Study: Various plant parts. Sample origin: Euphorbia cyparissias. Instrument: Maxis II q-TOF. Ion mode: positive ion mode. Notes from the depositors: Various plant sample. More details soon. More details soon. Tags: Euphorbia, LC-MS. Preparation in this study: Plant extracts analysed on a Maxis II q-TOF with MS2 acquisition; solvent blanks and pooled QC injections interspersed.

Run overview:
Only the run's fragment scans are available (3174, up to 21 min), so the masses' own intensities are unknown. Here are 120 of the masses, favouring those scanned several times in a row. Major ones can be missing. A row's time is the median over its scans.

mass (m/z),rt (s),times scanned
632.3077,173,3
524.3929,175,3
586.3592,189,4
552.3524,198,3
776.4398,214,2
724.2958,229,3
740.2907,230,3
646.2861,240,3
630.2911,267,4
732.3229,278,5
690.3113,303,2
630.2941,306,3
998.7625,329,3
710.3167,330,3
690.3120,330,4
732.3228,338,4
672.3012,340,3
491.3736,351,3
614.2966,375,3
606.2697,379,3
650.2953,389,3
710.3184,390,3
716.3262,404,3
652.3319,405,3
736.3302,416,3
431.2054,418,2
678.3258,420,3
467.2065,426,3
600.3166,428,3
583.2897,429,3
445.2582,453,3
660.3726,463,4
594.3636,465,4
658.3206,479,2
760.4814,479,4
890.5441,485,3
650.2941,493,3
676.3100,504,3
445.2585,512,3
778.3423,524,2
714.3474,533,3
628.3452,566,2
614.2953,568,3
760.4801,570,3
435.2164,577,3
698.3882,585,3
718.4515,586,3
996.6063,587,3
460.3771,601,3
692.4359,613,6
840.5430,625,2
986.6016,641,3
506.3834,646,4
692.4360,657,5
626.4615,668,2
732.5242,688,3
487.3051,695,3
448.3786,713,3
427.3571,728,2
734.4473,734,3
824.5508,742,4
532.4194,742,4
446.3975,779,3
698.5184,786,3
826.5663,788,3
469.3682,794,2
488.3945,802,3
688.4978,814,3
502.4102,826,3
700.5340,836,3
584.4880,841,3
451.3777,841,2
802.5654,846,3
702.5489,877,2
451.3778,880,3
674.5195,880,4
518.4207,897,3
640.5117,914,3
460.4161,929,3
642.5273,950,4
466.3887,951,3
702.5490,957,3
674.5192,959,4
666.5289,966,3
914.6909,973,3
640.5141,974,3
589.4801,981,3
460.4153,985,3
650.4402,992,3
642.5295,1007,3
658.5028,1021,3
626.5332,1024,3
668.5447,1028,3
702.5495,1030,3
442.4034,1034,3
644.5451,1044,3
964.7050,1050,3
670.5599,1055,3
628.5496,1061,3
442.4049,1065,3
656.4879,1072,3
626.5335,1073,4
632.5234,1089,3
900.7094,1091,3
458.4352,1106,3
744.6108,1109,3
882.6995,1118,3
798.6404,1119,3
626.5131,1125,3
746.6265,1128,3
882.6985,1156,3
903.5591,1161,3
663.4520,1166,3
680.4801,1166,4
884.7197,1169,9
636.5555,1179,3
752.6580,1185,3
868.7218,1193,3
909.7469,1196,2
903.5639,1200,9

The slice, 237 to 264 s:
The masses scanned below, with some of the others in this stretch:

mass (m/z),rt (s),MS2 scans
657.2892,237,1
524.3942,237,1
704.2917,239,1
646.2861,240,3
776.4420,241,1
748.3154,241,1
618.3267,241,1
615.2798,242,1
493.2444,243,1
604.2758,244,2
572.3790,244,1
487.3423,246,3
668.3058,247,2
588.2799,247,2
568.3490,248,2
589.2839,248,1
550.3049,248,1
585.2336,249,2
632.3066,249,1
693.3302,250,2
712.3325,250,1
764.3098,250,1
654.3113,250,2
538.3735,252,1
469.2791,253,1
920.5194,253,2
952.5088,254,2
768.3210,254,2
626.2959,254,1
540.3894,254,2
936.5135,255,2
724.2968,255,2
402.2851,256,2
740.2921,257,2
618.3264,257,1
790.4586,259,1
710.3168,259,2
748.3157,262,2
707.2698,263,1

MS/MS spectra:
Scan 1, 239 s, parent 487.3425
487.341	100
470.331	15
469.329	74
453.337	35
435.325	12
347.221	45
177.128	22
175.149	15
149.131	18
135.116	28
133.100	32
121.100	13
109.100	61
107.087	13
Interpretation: Composition C30H47O5+; not identified further. (p = 1.00).
Peak assignments: 487.341 precursor; 469.329 C30H45O4+ (loss of H2O); 347.221 C21H31O4+; 177.128 C12H17O+; 175.149 C13H19+; 149.131 C11H17+; 135.116 C10H15+; 109.100 C8H13+

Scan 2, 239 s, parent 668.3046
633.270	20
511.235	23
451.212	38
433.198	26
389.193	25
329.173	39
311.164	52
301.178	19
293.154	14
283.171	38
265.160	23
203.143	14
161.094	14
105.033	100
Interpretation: Likely formula C36H42O11 ([M+NH4]+, ion C36H46NO11+). (p = 0.98).
Peak assignments: 633.270 C36H41O10+ (loss of H2O + NH3); 511.235 C29H35O8+; 433.198 C27H29O5+; 389.193 C22H29O6+; 329.173 C20H25O4+; 311.164 C20H23O3+; 301.178 C19H25O3+; 293.154 C20H21O2+; 283.171 C19H23O2+; 265.160 C19H21O+; 203.143 C14H19O+; 161.094 C11H13O+; 105.033 C7H5O+

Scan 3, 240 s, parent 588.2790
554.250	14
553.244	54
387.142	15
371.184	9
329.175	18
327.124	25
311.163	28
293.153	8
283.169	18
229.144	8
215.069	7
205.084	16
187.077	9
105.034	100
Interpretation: Ion formula probably C31H42NO10+. This ion alone may not settle the call. (p = 0.86).
Peak assignments: 553.244 C31H37O9+ (loss of H2O + NH3); 387.142 C21H23O7+; 371.184 C22H27O5+; 329.175 C20H25O4+; 327.124 C19H19O5+; 311.163 C20H23O3+; 293.153 C20H21O2+; 283.169 C19H23O2+; 229.144 C12H21O4+; 215.069 C13H11O3+; 205.084 C12H13O3+; 187.077 C12H11O2+; 105.034 C7H5O+

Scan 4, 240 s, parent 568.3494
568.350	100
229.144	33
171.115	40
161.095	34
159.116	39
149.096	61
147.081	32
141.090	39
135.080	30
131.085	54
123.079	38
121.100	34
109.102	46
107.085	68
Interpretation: Ion formula probably C30H50NO9+. This ion alone may not settle the call. (p = 0.73).
Peak assignments: 568.350 precursor; 229.144 C12H21O4+; 171.115 C13H15+; 161.095 C11H13O+; 159.116 C12H15+; 149.096 C10H13O+; 147.081 C10H11O+; 141.090 C8H13O2+; 135.080 C9H11O+; 131.085 C10H11+; 123.079 C8H11O+; 109.102 C8H13+; 107.085 C8H11+

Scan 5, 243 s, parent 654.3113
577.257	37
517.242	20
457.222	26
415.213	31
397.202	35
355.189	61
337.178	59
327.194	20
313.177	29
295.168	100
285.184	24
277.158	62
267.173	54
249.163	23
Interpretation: Likely formula C32H44O13 ([M+NH4]+, ion C32H48NO13+). (p = 0.99).
Peak assignments: 577.257 C30H41O11+ (loss of C2H7NO2); 517.242 C28H37O9+; 355.189 C22H27O4+; 337.178 C22H25O3+; 327.194 C21H27O3+; 313.177 C20H25O3+; 295.168 C20H23O2+; 285.184 C19H25O2+; 277.158 C20H21O+; 267.173 C19H23O+; 249.163 C19H21+

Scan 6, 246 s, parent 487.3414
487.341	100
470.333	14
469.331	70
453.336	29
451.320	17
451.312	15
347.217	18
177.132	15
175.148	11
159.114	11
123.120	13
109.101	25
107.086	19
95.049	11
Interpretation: Composition C30H47O5+; not identified further. (p = 0.94).
Peak assignments: 487.341 precursor; 469.331 C30H45O4+ (loss of H2O); 451.320 C30H43O3+ (loss of 2 H2O); 175.148 C13H19+; 109.101 C8H13+; 107.086 C8H11+; 95.049 C6H7O+

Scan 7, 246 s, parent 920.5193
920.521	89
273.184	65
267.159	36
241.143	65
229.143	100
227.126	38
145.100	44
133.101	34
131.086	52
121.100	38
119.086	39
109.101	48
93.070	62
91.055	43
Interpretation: Formula: undetermined. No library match.

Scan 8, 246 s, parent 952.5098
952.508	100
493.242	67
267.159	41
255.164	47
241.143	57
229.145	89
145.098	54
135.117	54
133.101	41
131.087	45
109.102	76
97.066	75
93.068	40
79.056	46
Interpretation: Low-mass fragments fit 109.102 C8H13+. Formula: undetermined. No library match.

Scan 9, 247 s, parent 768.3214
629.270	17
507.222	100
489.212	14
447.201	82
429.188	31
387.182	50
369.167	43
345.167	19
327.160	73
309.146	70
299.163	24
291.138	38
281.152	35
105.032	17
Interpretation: Likely formula C40H46O14 ([M+NH4]+, ion C40H50NO14+). (p = 0.98).
Peak assignments: 629.270 C37H41O9+; 507.222 C26H35O10+; 429.188 C24H29O7+; 309.146 C20H21O3+; 299.163 C19H23O3+; 291.138 C20H19O2+; 281.152 C19H21O2+; 105.032 C7H5O+

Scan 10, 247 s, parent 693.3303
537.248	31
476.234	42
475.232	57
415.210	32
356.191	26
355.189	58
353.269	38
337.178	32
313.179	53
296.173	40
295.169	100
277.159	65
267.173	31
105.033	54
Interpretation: Formula: undetermined. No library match.

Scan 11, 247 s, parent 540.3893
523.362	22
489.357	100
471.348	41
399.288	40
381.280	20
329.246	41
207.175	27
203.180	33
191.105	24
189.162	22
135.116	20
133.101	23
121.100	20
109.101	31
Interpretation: Likely formula C30H50O7 ([M+NH4]+, ion C30H54NO7+). (p = 0.97).
Peak assignments: 523.362 C30H51O7+ (loss of NH3); 381.280 C19H41O7+; 207.175 C14H23O+; 203.180 C15H23+; 191.105 C12H15O2+; 189.162 C14H21+; 135.116 C10H15+; 109.101 C8H13+

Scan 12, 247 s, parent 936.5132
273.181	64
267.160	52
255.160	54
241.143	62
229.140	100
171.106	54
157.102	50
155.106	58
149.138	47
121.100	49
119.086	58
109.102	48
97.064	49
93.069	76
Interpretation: Low-mass fragments fit 149.138 C5H17N4O+, 109.102 C8H13+. Formula: undetermined. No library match.

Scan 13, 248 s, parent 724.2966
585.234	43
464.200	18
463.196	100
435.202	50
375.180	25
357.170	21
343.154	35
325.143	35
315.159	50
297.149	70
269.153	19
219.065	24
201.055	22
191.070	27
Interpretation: [M+NH4]+ of C38H42O13; a weak lead is C=C1C(OC(=O)c2ccccc2)C(O)C(=O)C(C)(C)C=CC(C)C(=O)C2(OC(C)=O)C(C1OC(=O)c1ccccc1)C(OC(C)=O)C(C)(O)C2O or something close to it. (p = 0.51).
Peak assignments: 585.234 C31H37O11+; 463.196 C24H31O9+; 375.180 C21H27O6+; 357.170 C21H25O5+; 343.154 C20H23O5+; 325.143 C20H21O4+; 315.159 C19H23O4+; 297.149 C19H21O3+; 269.153 C18H21O2+; 219.065 C12H11O4+; 201.055 C12H9O3+; 191.070 C11H11O3+
Chance of each structure for C38H42O13 [M+NH4]+: C=C1C(OC(=O)c2ccccc2)C(O)C(=O)C(C)(C)C=CC(C)C(=O)C2(OC(C)=O)C(C1OC(=O)c1ccccc1)C(OC(C)=O)C(C)(O)C2O (0.27); other (0.73)

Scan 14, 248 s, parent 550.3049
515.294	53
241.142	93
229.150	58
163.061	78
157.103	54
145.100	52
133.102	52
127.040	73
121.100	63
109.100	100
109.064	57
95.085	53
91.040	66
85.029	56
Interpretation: Low-mass fragments fit 85.029 C4H5O2+. Formula: undetermined. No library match.

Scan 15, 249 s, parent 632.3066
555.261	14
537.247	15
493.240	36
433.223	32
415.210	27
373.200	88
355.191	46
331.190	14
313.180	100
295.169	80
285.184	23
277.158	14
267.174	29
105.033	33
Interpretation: Likely formula C33H42O11 ([M+NH4]+, ion C33H46NO11+). (p = 0.97).
Peak assignments: 555.261 C31H39O9+ (loss of C2H7NO2); 537.247 C31H37O8+; 493.240 C26H37O9+; 433.223 C24H33O7+; 415.210 C24H31O6+; 373.200 C22H29O5+; 355.191 C22H27O4+; 331.190 C20H27O4+; 313.180 C20H25O3+; 295.169 C20H23O2+; 285.184 C19H25O2+; 277.158 C20H21O+; 267.174 C19H23O+; 105.033 C7H5O+

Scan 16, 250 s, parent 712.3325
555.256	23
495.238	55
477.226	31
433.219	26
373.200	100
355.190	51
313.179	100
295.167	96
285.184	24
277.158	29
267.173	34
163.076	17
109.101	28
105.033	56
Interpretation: Likely formula C38H46O12 ([M+NH4]+, ion C38H50NO12+). (p = 0.99).
Peak assignments: 555.256 C31H39O9+; 477.226 C29H33O6+; 433.219 C24H33O7+; 373.200 C22H29O5+; 355.190 C22H27O4+; 313.179 C20H25O3+; 295.167 C20H23O2+; 285.184 C19H25O2+; 277.158 C20H21O+; 267.173 C19H23O+; 163.076 C10H11O2+; 109.101 C8H13+; 105.033 C7H5O+

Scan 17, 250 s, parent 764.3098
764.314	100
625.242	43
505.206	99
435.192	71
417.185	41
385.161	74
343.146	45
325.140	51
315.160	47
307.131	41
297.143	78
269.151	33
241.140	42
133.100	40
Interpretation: Ion formula probably C37H50NO16+. (p = 0.57).
Peak assignments: 764.314 precursor; 625.242 C30H41O14+; 343.146 C27H19+; 325.140 C20H21O4+; 315.160 C19H23O4+; 307.131 C20H19O3+; 269.151 C18H21O2+; 241.140 C13H21O4+

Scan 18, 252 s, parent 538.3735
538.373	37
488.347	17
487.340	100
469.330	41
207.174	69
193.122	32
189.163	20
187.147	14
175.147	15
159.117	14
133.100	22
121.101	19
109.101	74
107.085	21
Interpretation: Likely formula C30H48O7 ([M+NH4]+, ion C30H52NO7+). (p = 0.98).
Peak assignments: 538.373 precursor; 207.174 C14H23O+; 193.122 C12H17O2+; 189.163 C14H21+; 187.147 C14H19+; 175.147 C13H19+; 159.117 C12H15+; 109.101 C8H13+; 107.085 C8H11+

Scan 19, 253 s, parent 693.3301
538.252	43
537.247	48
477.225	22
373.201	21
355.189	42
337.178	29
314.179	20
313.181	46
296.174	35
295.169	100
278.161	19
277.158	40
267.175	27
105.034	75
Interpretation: Formula: undetermined. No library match.

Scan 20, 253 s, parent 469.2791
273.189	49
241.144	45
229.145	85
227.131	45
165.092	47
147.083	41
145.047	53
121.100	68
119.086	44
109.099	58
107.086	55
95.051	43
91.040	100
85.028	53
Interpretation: Ion formula probably C25H41O8+. (p = 0.59).
Peak assignments: 241.144 C13H21O4+; 229.145 C12H21O4+; 165.092 C10H13O2+; 119.086 C9H11+; 109.099 C8H13+; 107.086 C8H11+; 95.051 C6H7O+; 91.040 C3H7O3+; 85.028 C4H5O2+

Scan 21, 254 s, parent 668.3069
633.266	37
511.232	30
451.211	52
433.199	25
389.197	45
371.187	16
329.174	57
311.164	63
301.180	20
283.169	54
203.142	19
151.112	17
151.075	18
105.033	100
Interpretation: Likely formula C36H42O11 ([M+NH4]+, ion C36H46NO11+). (p = 0.98).
Peak assignments: 633.266 C36H41O10+ (loss of H2O + NH3); 511.232 C29H35O8+; 433.199 C27H29O5+; 329.174 C20H25O4+; 311.164 C20H23O3+; 301.180 C19H25O3+; 283.169 C19H23O2+; 203.142 C14H19O+; 151.112 C10H15O+; 151.075 C9H11O2+; 105.033 C7H5O+

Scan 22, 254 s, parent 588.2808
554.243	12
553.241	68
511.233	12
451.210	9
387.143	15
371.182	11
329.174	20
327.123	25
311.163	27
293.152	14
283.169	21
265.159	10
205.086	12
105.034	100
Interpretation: Likely formula C31H38O10 ([M+NH4]+, ion C31H42NO10+). (p = 0.94).
Peak assignments: 553.241 C31H37O9+ (loss of H2O + NH3); 511.233 C29H35O8+ (loss of C2H7NO2); 451.210 C27H31O6+; 387.143 C21H23O7+; 371.182 C22H27O5+; 329.174 C20H25O4+; 327.123 C19H19O5+; 311.163 C20H23O3+; 293.152 C20H21O2+; 283.169 C19H23O2+; 265.159 C19H21O+; 205.086 C12H13O3+; 105.034 C7H5O+

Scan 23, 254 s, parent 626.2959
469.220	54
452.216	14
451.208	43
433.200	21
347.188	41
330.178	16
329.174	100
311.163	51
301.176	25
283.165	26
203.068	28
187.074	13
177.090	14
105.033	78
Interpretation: Ion formula probably C34H44NO10+. (p = 0.59).
Peak assignments: 469.220 C27H33O7+; 451.208 C27H31O6+; 433.200 C27H29O5+; 329.174 C20H25O4+; 311.163 C20H23O3+; 301.176 C19H25O3+; 283.165 C19H23O2+; 203.068 C12H11O3+; 187.074 C12H11O2+; 177.090 C11H13O2+; 105.033 C7H5O+

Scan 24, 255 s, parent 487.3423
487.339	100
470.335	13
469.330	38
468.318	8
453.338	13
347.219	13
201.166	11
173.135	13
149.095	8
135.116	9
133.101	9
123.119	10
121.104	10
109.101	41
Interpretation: Composition C30H47O5+; not identified further. (p = 0.95).
Peak assignments: 487.339 precursor; 469.330 C30H45O4+ (loss of H2O); 347.219 C21H31O4+; 149.095 C10H13O+; 135.116 C10H15+; 109.101 C8H13+

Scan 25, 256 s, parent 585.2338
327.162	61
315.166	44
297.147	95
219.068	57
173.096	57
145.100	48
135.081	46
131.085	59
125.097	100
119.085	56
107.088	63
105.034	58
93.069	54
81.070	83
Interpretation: Low-mass fragments fit 81.070 C6H9+. Candidate ion formulas, none certain: C31H37O11+, score 0.34. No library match.

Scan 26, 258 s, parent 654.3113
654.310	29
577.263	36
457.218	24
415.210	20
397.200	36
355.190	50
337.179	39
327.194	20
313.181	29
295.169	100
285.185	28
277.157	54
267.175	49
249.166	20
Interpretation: Likely formula C32H44O13 ([M+NH4]+, ion C32H48NO13+). (p = 0.99).
Peak assignments: 654.310 precursor; 577.263 C30H41O11+ (loss of C2H7NO2); 457.218 C26H33O7+; 415.210 C24H31O6+; 397.200 C24H29O5+; 355.190 C22H27O4+; 337.179 C22H25O3+; 327.194 C21H27O3+; 313.181 C20H25O3+; 295.169 C20H23O2+; 285.185 C19H25O2+; 277.157 C20H21O+; 267.175 C19H23O+; 249.166 C19H21+

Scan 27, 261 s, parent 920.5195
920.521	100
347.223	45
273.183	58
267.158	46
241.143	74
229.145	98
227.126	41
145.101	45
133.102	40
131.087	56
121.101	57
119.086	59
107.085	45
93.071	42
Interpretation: Ion formula probably C45H78NO18+. This scan alone may not settle the call. (p = 0.79).
Peak assignments: 920.521 precursor; 347.223 C21H31O4+; 273.183 C18H25O2+; 267.158 C15H23O4+; 241.143 C13H21O4+; 229.145 C12H21O4+; 227.126 C12H19O4+; 145.101 C11H13+; 131.087 C10H11+; 119.086 C9H11+; 107.085 C8H11+; 93.071 C7H9+

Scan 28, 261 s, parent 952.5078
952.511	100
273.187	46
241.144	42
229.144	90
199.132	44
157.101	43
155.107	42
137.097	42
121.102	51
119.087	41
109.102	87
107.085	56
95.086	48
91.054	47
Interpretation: Low-mass fragments fit 109.102 C8H13+, 95.086 C7H11+. Formula: undetermined. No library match.

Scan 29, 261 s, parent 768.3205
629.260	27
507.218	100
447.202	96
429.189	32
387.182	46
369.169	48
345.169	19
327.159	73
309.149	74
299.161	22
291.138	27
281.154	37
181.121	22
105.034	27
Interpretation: Likely formula C40H46O14 ([M+NH4]+, ion C40H50NO14+). (p = 0.97).
Peak assignments: 629.260 C33H41O12+; 507.218 C26H35O10+; 429.189 C24H29O7+; 369.169 C22H25O5+; 345.169 C20H25O5+; 327.159 C20H23O4+; 309.149 C20H21O3+; 299.161 C19H23O3+; 291.138 C20H19O2+; 281.154 C19H21O2+; 181.121 C11H17O2+; 105.034 C7H5O+

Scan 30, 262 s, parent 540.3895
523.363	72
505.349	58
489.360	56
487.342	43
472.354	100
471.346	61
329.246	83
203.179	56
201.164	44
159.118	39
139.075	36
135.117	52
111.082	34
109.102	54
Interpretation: Likely formula C30H50O7 ([M+NH4]+, ion C30H54NO7+). (p = 0.96).
Peak assignments: 523.363 C30H51O7+ (loss of NH3); 505.349 C30H49O6+ (loss of H2O + NH3); 487.342 C30H47O5+ (loss of 2 H2O + NH3); 203.179 C15H23+; 201.164 C15H21+; 159.118 C12H15+; 139.075 C8H11O2+; 135.117 C10H15+; 111.082 C7H11O+; 109.102 C8H13+

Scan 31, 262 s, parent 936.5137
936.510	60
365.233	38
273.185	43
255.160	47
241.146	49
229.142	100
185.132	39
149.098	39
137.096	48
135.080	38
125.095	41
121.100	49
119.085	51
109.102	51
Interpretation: Low-mass fragments fit 109.102 C8H13+. Formula: undetermined. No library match.

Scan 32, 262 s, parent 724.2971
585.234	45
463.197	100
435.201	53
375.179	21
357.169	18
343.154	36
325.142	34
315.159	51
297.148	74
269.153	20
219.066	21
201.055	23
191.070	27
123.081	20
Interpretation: [M+NH4]+ of C38H42O13; a weak lead is C=C1C(OC(=O)c2ccccc2)C(O)C(=O)C(C)(C)C=CC(C)C(=O)C2(OC(C)=O)C(C1OC(=O)c1ccccc1)C(OC(C)=O)C(C)(O)C2O or something close to it. (p = 0.51).
Peak assignments: 585.234 C31H37O11+; 463.197 C24H31O9+; 375.179 C21H27O6+; 357.169 C21H25O5+; 343.154 C20H23O5+; 325.142 C20H21O4+; 315.159 C19H23O4+; 297.148 C19H21O3+; 269.153 C18H21O2+; 219.066 C12H11O4+; 201.055 C12H9O3+; 191.070 C11H11O3+; 123.081 C8H11O+
Chance of each structure for C38H42O13 [M+NH4]+: C=C1C(OC(=O)c2ccccc2)C(O)C(=O)C(C)(C)C=CC(C)C(=O)C2(OC(C)=O)C(C1OC(=O)c1ccccc1)C(OC(C)=O)C(C)(O)C2O (0.27); other (0.73)

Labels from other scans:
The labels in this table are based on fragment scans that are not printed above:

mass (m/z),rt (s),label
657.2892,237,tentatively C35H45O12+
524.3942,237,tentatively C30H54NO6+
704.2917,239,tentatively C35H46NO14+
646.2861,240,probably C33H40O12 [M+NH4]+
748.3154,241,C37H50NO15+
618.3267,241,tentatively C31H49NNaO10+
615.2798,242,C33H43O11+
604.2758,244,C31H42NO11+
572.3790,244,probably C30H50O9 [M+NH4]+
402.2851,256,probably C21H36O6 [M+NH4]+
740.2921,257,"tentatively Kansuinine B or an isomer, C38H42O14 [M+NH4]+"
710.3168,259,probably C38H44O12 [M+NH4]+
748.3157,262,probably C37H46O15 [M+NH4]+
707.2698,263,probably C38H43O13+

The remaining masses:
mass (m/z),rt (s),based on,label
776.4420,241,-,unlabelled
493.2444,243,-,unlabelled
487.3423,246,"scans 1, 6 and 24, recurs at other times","C30H47O5+ (perhaps background, or a peak's tail)"
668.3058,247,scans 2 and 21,probably C36H42O11 [M+NH4]+
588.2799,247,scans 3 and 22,probably C31H38O10 [M+NH4]+
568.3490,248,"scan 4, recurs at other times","tentatively C30H50NO9+ (perhaps background, or a peak's tail)"
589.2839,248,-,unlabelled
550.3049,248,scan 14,unlabelled
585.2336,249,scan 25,unlabelled
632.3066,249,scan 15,probably C33H42O11 [M+NH4]+
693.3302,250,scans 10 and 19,unlabelled
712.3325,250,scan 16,probably C38H46O12 [M+NH4]+
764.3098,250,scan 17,tentatively C37H50NO16+
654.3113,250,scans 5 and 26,probably C32H44O13 [M+NH4]+
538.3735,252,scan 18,probably C30H48O7 [M+NH4]+
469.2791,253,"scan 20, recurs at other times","tentatively C25H41O8+ (perhaps background, or a peak's tail)"
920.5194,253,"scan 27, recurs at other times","tentatively C45H78NO18+ (perhaps background, or a peak's tail)"
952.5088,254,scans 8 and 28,unlabelled
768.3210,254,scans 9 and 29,probably C40H46O14 [M+NH4]+
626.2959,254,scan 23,tentatively C34H44NO10+
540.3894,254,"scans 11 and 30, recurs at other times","probably C30H50O7 [M+NH4]+ (perhaps background, or a peak's tail)"
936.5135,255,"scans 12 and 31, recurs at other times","unlabelled (perhaps background, or a peak's tail)"
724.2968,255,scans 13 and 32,"tentatively C=C1C(OC(=O)c2ccccc2)C(O)C(=O)C(C)(C)C=CC(C)C(=O)C2(OC(C)=O)C(C1OC(=O)c1ccccc1)C(OC(C)=O)C(C)(O)C2O or an isomer, C38H42O13 [M+NH4]+"
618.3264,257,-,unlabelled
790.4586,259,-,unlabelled